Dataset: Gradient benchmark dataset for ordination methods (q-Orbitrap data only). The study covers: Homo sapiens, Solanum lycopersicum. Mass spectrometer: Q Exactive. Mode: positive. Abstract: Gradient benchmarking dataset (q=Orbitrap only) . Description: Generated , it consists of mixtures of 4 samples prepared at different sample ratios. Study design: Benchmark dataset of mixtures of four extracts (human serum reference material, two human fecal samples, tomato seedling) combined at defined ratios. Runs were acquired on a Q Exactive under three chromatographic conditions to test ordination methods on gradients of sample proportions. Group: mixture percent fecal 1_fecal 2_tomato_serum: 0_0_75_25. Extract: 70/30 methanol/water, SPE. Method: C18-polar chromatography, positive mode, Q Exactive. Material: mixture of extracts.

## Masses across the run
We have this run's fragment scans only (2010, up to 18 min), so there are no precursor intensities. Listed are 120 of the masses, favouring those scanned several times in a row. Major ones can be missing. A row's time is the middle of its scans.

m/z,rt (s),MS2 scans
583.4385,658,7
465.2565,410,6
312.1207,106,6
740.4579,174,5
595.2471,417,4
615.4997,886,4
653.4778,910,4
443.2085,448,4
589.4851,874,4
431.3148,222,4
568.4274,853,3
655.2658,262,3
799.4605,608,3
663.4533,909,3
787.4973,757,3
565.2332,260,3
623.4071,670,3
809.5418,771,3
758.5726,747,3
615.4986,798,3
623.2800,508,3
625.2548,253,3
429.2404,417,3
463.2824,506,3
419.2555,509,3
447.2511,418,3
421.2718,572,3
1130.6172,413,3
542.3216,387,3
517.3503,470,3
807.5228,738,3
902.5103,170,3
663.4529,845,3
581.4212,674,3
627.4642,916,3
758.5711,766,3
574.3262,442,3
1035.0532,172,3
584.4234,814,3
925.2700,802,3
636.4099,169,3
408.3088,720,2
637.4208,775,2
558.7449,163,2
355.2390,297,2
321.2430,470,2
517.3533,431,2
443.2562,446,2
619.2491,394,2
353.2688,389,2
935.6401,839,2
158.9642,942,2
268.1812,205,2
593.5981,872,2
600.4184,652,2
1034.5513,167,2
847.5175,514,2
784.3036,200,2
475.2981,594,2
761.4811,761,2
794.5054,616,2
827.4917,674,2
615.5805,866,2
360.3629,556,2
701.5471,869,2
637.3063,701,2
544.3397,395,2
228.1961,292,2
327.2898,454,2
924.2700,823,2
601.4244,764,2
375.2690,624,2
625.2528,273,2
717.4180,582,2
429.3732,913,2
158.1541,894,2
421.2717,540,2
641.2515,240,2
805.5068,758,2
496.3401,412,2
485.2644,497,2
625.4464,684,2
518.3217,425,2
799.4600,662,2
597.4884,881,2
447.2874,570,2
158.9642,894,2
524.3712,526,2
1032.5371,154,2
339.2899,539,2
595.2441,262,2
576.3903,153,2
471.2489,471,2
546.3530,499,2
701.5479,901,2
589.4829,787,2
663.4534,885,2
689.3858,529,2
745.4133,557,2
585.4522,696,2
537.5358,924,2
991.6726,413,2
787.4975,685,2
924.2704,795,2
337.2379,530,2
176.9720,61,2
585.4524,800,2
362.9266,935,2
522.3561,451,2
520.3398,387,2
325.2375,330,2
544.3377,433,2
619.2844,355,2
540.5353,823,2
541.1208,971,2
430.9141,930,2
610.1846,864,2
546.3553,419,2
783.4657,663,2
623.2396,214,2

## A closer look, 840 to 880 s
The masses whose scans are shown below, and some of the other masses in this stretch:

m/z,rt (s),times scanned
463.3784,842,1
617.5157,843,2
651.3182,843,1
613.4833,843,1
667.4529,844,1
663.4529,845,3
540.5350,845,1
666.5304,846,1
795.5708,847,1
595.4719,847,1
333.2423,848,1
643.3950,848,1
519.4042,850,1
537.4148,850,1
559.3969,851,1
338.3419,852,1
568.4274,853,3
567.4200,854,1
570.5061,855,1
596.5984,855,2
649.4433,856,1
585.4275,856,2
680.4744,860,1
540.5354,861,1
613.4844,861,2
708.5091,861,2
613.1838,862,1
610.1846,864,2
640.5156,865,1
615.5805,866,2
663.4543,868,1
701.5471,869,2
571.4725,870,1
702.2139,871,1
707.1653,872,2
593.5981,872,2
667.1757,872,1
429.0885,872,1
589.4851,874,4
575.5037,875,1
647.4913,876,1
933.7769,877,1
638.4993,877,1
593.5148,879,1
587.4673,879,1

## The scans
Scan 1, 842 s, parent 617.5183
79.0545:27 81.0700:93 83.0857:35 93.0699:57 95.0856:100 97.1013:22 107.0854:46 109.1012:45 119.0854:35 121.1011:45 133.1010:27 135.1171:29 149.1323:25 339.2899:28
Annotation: Fragments with one fitting formula: 149.1323 C11H17+, 135.1171 C10H15+, 133.1010 C10H13+, 119.0854 C9H11+, 109.1012 C8H13+, 107.0854 C8H11+, 97.1013 C7H13+, 95.0856 C7H11+, 93.0699 C7H9+, 83.0857 C6H11+, 81.0700 C6H9+, 79.0545 C6H7+. Tentative formulas, best first: C36H73O5S+ 0.11.

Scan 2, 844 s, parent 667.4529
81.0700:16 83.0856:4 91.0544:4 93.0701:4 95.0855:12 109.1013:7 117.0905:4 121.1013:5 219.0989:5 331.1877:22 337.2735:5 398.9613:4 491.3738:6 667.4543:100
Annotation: Fragments with one fitting formula: 109.1013 C8H13+, 95.0855 C7H11+, 93.0701 C7H9+, 91.0544 C7H7+, 83.0856 C6H11+, 81.0700 C6H9+. Commonly read as 91.0544 (benzyl or tropylium), though other structures fit. Tentative formulas, best first: C39H64NaO7+ 0.13.

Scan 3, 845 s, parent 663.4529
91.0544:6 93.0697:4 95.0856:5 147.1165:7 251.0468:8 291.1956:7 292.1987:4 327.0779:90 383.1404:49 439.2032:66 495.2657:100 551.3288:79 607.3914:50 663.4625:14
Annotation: Neutral losses: C4H8 to 607.3914. Fragments with one fitting formula: 147.1165 C11H15+, 91.0544 C7H7+. Tentative formulas, best first: C42H64O4P+ 0.11.

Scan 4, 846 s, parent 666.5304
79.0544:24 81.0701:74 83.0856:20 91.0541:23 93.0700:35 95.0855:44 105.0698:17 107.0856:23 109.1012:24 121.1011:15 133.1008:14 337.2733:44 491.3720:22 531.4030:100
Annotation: Tentative composition C39H72NO7+.
Peak assignments: m/z 491.3720 C30H51O5+ (C9H21NO2 lost) | m/z 337.2733 C21H37O3+ | m/z 133.1008 C10H13+ | m/z 109.1012 C8H13+ | m/z 107.0856 C8H11+ | m/z 105.0698 C8H9+ | m/z 95.0855 C7H11+ | m/z 93.0700 C7H9+ | m/z 91.0541 C7H7+ | m/z 83.0856 C6H11+ | m/z 81.0701 C6H9+ | m/z 79.0544 C6H7+

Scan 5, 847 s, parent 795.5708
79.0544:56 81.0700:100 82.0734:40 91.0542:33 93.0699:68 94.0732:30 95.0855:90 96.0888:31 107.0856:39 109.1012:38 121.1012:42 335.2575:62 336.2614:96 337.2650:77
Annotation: Fragments with one fitting formula: 109.1012 C8H13+, 107.0856 C8H11+, 95.0855 C7H11+, 93.0699 C7H9+, 91.0542 C7H7+, 81.0700 C6H9+, 79.0544 C6H7+. Commonly read as 91.0542 (benzyl or tropylium), though other structures fit.

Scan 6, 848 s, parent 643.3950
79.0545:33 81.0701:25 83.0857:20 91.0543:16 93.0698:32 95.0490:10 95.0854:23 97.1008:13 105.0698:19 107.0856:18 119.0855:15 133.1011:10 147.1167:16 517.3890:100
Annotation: Tentative composition C36H55N2O8+.
Peak assignments: m/z 517.3890 C32H53O5+ (C4H2N2O3 lost) | m/z 147.1167 C11H15+ | m/z 133.1011 C10H13+ | m/z 119.0855 C9H11+ | m/z 107.0856 C8H11+ | m/z 105.0698 C8H9+ | m/z 97.1008 C7H13+ | m/z 95.0854 C7H11+ | m/z 95.0490 C6H7O+ | m/z 93.0698 C7H9+ | m/z 91.0543 C7H7+ | m/z 83.0857 C6H11+ | m/z 81.0701 C6H9+ | m/z 79.0545 C6H7+

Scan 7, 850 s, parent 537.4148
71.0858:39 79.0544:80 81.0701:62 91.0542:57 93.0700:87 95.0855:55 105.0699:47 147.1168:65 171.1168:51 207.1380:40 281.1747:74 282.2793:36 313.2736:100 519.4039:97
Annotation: Tentative composition C32H57O6+.
Peak assignments: m/z 519.4039 C32H55O5+ (H2O lost) | m/z 313.2736 C19H37O3+ | m/z 281.1747 C16H25O4+ | m/z 207.1380 C13H19O2+ | m/z 171.1168 C13H15+ | m/z 147.1168 C11H15+ | m/z 105.0699 C8H9+ | m/z 95.0855 C7H11+ | m/z 93.0700 C7H9+ | m/z 91.0542 C7H7+ | m/z 81.0701 C6H9+ | m/z 79.0544 C6H7+ | m/z 71.0858 C5H11+

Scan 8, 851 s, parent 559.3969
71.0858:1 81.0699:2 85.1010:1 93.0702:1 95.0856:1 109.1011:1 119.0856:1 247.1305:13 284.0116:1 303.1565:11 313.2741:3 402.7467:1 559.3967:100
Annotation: Tentative composition C32H56NaO6+.
Peak assignments: m/z 559.3967 precursor | m/z 313.2741 C19H37O3+ | m/z 303.1565 C16H24NaO4+ | m/z 247.1305 C13H20NaO3+ | m/z 119.0856 C9H11+ | m/z 109.1011 C8H13+ | m/z 95.0856 C7H11+ | m/z 93.0702 C7H9+ | m/z 85.1010 C6H13+ | m/z 81.0699 C6H9+ | m/z 71.0858 C5H11+

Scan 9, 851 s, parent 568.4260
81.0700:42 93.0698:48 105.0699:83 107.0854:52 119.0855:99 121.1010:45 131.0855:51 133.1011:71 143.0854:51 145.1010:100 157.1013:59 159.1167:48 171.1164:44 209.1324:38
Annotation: Fragments with one fitting formula: 171.1164 C13H15+, 159.1167 C12H15+, 157.1013 C12H13+, 145.1010 C11H13+, 143.0854 C11H11+, 133.1011 C10H13+, 131.0855 C10H11+, 119.0855 C9H11+, 107.0854 C8H11+, 105.0699 C8H9+, 93.0698 C7H9+, 81.0700 C6H9+. Tentative formulas, best first: C38H54N3O+ 0.27.

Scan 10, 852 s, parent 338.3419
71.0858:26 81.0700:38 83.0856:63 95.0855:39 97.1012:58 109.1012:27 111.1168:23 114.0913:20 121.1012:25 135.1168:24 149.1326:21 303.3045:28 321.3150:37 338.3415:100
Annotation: Likely formula C22H43NO ([M+H]+, ion C22H44NO+).
Peak assignments: m/z 338.3415 precursor | m/z 321.3150 C22H41O+ (NH3 lost) | m/z 303.3045 C22H39+ (H2O + NH3 lost) | m/z 149.1326 C11H17+ | m/z 135.1168 C10H15+ | m/z 114.0913 C6H12NO+ | m/z 111.1168 C8H15+ | m/z 109.1012 C8H13+ | m/z 97.1012 C7H13+ | m/z 95.0855 C7H11+ | m/z 83.0856 C6H11+ | m/z 81.0700 C6H9+ | m/z 71.0858 C5H11+

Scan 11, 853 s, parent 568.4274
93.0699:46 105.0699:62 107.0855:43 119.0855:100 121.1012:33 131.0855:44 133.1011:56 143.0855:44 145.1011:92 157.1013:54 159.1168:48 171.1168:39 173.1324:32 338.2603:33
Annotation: Fragments with one fitting formula: 173.1324 C13H17+, 171.1168 C13H15+, 159.1168 C12H15+, 157.1013 C12H13+, 145.1011 C11H13+, 143.0855 C11H11+, 133.1011 C10H13+, 131.0855 C10H11+, 119.0855 C9H11+, 107.0855 C8H11+, 105.0699 C8H9+, 93.0699 C7H9+. Tentative formulas, best first: C38H54N3O+ 0.08.

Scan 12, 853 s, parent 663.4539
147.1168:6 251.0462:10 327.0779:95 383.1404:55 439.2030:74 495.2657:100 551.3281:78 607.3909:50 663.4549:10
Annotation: Neutral losses: C4H8 to 607.3909. Tentative formulas, best first: C42H64O4P+ 0.75. Top candidate: [M+H]+ of C42H63O4P. Under C42H64O4P+: assigned product ions: 607.3909 C38H56O4P+, 551.3281 C34H48O4P+, 495.2657 C30H40O4P+, 439.2030 C26H32O4P+, 383.1404 C22H24O4P+, 327.0779 C18H16O4P+, 251.0462 C12H12O4P+, 147.1168 C11H15+.

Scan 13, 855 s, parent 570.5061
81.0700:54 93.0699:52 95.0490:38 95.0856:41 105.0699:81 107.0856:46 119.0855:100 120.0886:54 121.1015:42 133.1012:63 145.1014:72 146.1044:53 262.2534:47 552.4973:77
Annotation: Fragments with one fitting formula: 145.1014 C11H13+, 133.1012 C10H13+, 119.0855 C9H11+, 107.0856 C8H11+, 105.0699 C8H9+, 95.0856 C7H11+, 95.0490 C6H7O+, 93.0699 C7H9+, 81.0700 C6H9+.

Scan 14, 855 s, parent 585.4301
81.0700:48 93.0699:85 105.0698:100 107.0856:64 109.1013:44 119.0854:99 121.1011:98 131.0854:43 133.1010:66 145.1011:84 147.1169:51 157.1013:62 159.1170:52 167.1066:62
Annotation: [M+H]+ of C40H56O3. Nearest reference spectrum Antheraxanthin, CC(C=CC12OC1(C)CC(O)CC2(C)C)=CC=CC(C)=CC=CC=C(C)C=CC=C(C)C=CC1=C(C)CC(O)CC1(C)C; the fit is partial, so an isomer is as likely.
Peak assignments: m/z 159.1170 C12H15+ | m/z 157.1013 C12H13+ | m/z 147.1169 C11H15+ | m/z 145.1011 C11H13+ | m/z 133.1010 C10H13+ | m/z 131.0854 C10H11+ | m/z 119.0854 C9H11+ | m/z 109.1013 C8H13+ | m/z 107.0856 C8H11+ | m/z 105.0698 C8H9+ | m/z 93.0699 C7H9+

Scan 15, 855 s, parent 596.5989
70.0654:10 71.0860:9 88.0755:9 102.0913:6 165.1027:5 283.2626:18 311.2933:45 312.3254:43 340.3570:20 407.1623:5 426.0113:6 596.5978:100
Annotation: The ion is C38H78NO3+.
Peak assignments: m/z 596.5978 precursor | m/z 340.3570 C22H46NO+ | m/z 312.3254 C20H42NO+ | m/z 283.2626 C18H35O2+ | m/z 71.0860 C5H11+

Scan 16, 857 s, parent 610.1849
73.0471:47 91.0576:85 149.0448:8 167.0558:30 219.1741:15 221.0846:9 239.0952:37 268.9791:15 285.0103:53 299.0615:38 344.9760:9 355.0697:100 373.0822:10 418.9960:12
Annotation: Likely siloxane background ion.

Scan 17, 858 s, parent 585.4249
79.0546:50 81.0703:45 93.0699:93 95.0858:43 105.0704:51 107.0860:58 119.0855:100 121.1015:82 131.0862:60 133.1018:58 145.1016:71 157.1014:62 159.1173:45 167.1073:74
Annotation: Fragments with one fitting formula: 159.1173 C12H15+, 157.1014 C12H13+, 145.1016 C11H13+, 119.0855 C9H11+, 107.0860 C8H11+, 105.0704 C8H9+, 95.0858 C7H11+, 93.0699 C7H9+, 81.0703 C6H9+, 79.0546 C6H7+.

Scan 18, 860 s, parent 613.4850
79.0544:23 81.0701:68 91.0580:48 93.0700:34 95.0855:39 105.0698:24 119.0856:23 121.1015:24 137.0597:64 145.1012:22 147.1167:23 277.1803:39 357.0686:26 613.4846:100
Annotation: Fragments with one fitting formula: 147.1167 C11H15+, 145.1012 C11H13+, 137.0597 C8H9O2+, 119.0856 C9H11+, 105.0698 C8H9+, 95.0855 C7H11+, 93.0700 C7H9+, 81.0701 C6H9+, 79.0544 C6H7+.

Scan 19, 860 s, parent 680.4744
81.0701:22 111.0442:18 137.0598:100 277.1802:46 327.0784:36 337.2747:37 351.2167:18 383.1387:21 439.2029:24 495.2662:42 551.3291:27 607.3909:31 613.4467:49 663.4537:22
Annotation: Tentative composition C38H66NO9+.
Peak assignments: m/z 351.2167 C20H31O5+ | m/z 337.2747 C21H37O3+ | m/z 277.1802 C17H25O3+ | m/z 137.0598 C8H9O2+ | m/z 111.0442 C6H7O2+ | m/z 81.0701 C6H9+
Possible structures for C38H62O9 [M+NH4]+ (probability): Goyaglycoside D, COC1OC23C=CC4C1(CCC1(C)C(C(C)CC=CC(C)(C)OC)CCC41C)C2CCC(OC1OC(CO)C(O)C(O)C1O)C3(C)C: 0.10 | charantoside II, COC(C=C(C)C)CC(C)C1CCC2(C)C3C=CC45OC(OC)C3(CCC12C)C4CCC(OC1OC(CO)C(O)C(O)C1O)C5(C)C: 0.03 | none of these: 0.87

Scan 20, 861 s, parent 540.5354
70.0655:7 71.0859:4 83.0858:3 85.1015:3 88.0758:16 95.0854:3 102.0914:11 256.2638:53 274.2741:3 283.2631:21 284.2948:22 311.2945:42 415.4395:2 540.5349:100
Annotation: The ion is C34H70NO3+.
Peak assignments: m/z 540.5349 precursor | m/z 311.2945 C20H39O2+ | m/z 284.2948 C18H38NO+ | m/z 283.2631 C18H35O2+ | m/z 274.2741 C16H36NO2+ | m/z 256.2638 C16H34NO+ | m/z 102.0914 C5H12NO+ | m/z 95.0854 C7H11+ | m/z 88.0758 C4H10NO+ | m/z 85.1015 C6H13+ | m/z 83.0858 C6H11+ | m/z 71.0859 C5H11+ | m/z 70.0655 C4H8N+

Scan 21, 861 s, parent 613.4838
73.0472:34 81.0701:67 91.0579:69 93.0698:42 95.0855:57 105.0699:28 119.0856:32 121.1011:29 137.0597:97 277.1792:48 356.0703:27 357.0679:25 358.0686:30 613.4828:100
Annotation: Fragments with one fitting formula: 137.0597 C8H9O2+, 119.0856 C9H11+, 105.0699 C8H9+, 95.0855 C7H11+, 93.0698 C7H9+, 81.0701 C6H9+.

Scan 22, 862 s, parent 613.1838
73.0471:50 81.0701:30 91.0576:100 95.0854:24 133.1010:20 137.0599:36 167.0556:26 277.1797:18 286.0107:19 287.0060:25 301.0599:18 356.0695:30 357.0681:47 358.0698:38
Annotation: Fragments with one fitting formula: 137.0599 C8H9O2+, 133.1010 C10H13+, 95.0854 C7H11+, 81.0701 C6H9+.

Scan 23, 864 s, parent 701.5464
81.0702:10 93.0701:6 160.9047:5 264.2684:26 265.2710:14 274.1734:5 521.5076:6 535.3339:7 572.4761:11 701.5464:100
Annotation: Likely siloxane background ion. A better scan would help confirm this.

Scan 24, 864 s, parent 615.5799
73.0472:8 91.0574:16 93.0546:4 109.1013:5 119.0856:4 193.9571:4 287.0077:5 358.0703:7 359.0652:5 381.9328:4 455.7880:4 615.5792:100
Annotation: The ion is C38H76N2NaO2+. Another ion of the same compound would help confirm this.

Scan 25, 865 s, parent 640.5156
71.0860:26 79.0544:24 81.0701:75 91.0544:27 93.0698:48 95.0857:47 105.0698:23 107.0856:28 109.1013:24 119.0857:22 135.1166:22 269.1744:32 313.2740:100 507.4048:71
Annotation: Likely formula C37H66O7 ([M+NH4]+, ion C37H70NO7+).
Peak assignments: m/z 507.4048 C31H55O5+ (C6H15NO2 lost) | m/z 313.2740 C19H37O3+ | m/z 269.1744 C15H25O4+ | m/z 135.1166 C10H15+ | m/z 119.0857 C9H11+ | m/z 109.1013 C8H13+ | m/z 107.0856 C8H11+ | m/z 105.0698 C8H9+ | m/z 95.0857 C7H11+ | m/z 93.0698 C7H9+ | m/z 91.0544 C7H7+ | m/z 81.0701 C6H9+ | m/z 79.0544 C6H7+ | m/z 71.0860 C5H11+

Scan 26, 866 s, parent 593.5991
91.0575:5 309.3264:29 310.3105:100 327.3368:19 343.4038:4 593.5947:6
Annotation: [M+H]+ of C38H76N2O2; a weak lead is CCCCCCCCCCCCCCCCCC(=O)NCCNC(=O)CCCCCCCCCCCCCCCCC or something close to it. Likely class: Fatty Acyls.
Peak assignments: m/z 593.5947 precursor | m/z 327.3368 C20H43N2O+ | m/z 310.3105 C20H40NO+ | m/z 309.3264 C20H41N2+
Possible structures for C38H76N2O2 [M+H]+ (probability): CCCCCCCCCCCCCCCCCC(=O)NCCNC(=O)CCCCCCCCCCCCCCCCC: 0.43 | none of these: 0.57

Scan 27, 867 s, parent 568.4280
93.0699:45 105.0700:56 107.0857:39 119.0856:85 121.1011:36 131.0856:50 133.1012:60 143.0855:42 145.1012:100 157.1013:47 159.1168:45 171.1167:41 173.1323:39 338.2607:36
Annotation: Fragments with one fitting formula: 173.1323 C13H17+, 171.1167 C13H15+, 159.1168 C12H15+, 157.1013 C12H13+, 145.1012 C11H13+, 143.0855 C11H11+, 133.1012 C10H13+, 131.0856 C10H11+, 119.0856 C9H11+, 107.0857 C8H11+, 105.0700 C8H9+, 93.0699 C7H9+. Tentative formulas, best first: C36H59NO2P+ 0.21.

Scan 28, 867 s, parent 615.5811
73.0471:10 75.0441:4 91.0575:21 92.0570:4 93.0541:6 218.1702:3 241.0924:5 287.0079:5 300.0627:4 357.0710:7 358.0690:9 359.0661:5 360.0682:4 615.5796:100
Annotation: The ion is C38H76N2NaO2+. Another ion of the same compound would help confirm this.

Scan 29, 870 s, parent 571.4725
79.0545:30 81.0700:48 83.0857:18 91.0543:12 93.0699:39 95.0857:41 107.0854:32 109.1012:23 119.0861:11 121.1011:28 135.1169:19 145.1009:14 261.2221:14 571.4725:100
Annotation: The ion is C37H63O4+.
Peak assignments: m/z 571.4725 precursor | m/z 261.2221 C18H29O+ | m/z 145.1009 C11H13+ | m/z 135.1169 C10H15+ | m/z 119.0861 C9H11+ | m/z 109.1012 C8H13+ | m/z 107.0854 C8H11+ | m/z 95.0857 C7H11+ | m/z 93.0699 C7H9+ | m/z 91.0543 C7H7+ | m/z 83.0857 C6H11+ | m/z 81.0700 C6H9+ | m/z 79.0545 C6H7+

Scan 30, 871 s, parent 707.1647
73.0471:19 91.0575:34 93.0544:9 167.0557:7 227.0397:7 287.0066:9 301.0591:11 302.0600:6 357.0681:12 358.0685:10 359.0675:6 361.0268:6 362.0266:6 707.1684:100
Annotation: Fragments with one fitting formula: 93.0544 C3H9O3+.

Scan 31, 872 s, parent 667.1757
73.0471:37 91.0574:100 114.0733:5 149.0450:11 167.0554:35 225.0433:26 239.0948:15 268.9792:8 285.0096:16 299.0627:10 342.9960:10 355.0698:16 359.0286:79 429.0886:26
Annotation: Likely siloxane background ion.

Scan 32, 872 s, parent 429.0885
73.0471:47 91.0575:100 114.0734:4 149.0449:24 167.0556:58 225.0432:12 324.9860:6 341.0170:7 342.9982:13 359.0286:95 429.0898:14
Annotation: Likely siloxane background ion.

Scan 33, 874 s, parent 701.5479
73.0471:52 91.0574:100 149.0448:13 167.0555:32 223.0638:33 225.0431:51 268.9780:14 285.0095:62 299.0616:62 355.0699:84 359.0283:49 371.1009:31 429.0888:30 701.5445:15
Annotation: Likely siloxane background ion.

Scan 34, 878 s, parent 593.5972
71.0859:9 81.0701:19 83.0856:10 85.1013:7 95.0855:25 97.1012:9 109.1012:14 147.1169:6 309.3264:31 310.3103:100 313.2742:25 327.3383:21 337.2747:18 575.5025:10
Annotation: Tentative composition C38H77N2O2+. The call may need more than this one scan.
Peak assignments: m/z 310.3103 C20H40NO+ | m/z 309.3264 C20H41N2+ | m/z 147.1169 C11H15+ | m/z 109.1012 C8H13+ | m/z 97.1012 C7H13+ | m/z 95.0855 C7H11+ | m/z 85.1013 C6H13+ | m/z 83.0856 C6H11+ | m/z 81.0701 C6H9+ | m/z 71.0859 C5H11+
Possible structures for C38H76N2O2 [M+H]+ (probability): CCCCCCCCCCCCCCCCCC(=O)NCCNC(=O)CCCCCCCCCCCCCCCCC: 0.45 | N-(2-aminoethyl)-N-octadecanoyloctadecanamide, CCCCCCCCCCCCCCCCCC(=O)N(CCN)C(=O)CCCCCCCCCCCCCCCCC: 0.03 | none of these: 0.52

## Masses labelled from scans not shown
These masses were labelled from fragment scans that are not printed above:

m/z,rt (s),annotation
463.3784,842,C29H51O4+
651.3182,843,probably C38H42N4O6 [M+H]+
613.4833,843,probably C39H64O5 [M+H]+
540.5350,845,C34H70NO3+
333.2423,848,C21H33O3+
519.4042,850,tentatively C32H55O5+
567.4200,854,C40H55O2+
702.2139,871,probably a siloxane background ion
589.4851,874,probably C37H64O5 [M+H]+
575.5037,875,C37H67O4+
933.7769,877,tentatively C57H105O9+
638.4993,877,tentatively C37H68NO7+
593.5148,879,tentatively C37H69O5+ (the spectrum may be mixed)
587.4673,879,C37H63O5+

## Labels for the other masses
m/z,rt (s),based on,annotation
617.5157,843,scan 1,unknown
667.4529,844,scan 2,unknown
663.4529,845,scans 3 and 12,unknown
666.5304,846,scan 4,tentatively C39H72NO7+
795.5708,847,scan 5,unknown
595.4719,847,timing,probably [M+H-H2O]+ of the molecule that gives 613.4833 (C39H64O5)
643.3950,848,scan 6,tentatively C36H55N2O8+
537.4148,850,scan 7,tentatively C32H57O6+
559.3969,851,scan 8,tentatively C32H56NaO6+
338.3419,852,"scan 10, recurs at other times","probably C22H43NO [M+H]+ (perhaps background, or a peak's tail)"
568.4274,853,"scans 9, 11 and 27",unknown
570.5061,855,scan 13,unknown
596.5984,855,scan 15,C38H78NO3+
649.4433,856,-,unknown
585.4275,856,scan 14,"tentatively Antheraxanthin or an isomer, C40H56O3 [M+H]+"
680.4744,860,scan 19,tentatively C38H66NO9+
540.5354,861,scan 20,C34H70NO3+
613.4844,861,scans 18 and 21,unknown
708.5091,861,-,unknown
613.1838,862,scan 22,unknown
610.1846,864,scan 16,probably a siloxane background ion
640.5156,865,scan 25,probably C37H66O7 [M+NH4]+
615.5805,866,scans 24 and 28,probably C38H76N2NaO2+
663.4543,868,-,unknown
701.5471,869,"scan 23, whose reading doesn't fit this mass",unknown
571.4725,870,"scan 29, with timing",probably [M+H-H2O]+ of the molecule that gives 589.4851 (C37H64O5)
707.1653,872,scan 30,unknown
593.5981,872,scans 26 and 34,"tentatively CCCCCCCCCCCCCCCCCC(=O)NCCNC(=O)CCCCCCCCCCCCCCCCC or an isomer, C38H76N2O2 [M+H]+, usually a lab contaminant"
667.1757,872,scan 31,probably a siloxane background ion
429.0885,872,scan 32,probably a siloxane background ion
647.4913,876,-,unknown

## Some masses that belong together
- At 843 s, 2 masses probably come from one molecule, C39H64O5: 613.4833 [M+H]+ and 595.4719 [M+H-H2O]+.
- At 874 s, 2 masses probably come from one molecule, C37H64O5: 589.4851 [M+H]+ and 571.4725 [M+H-H2O]+.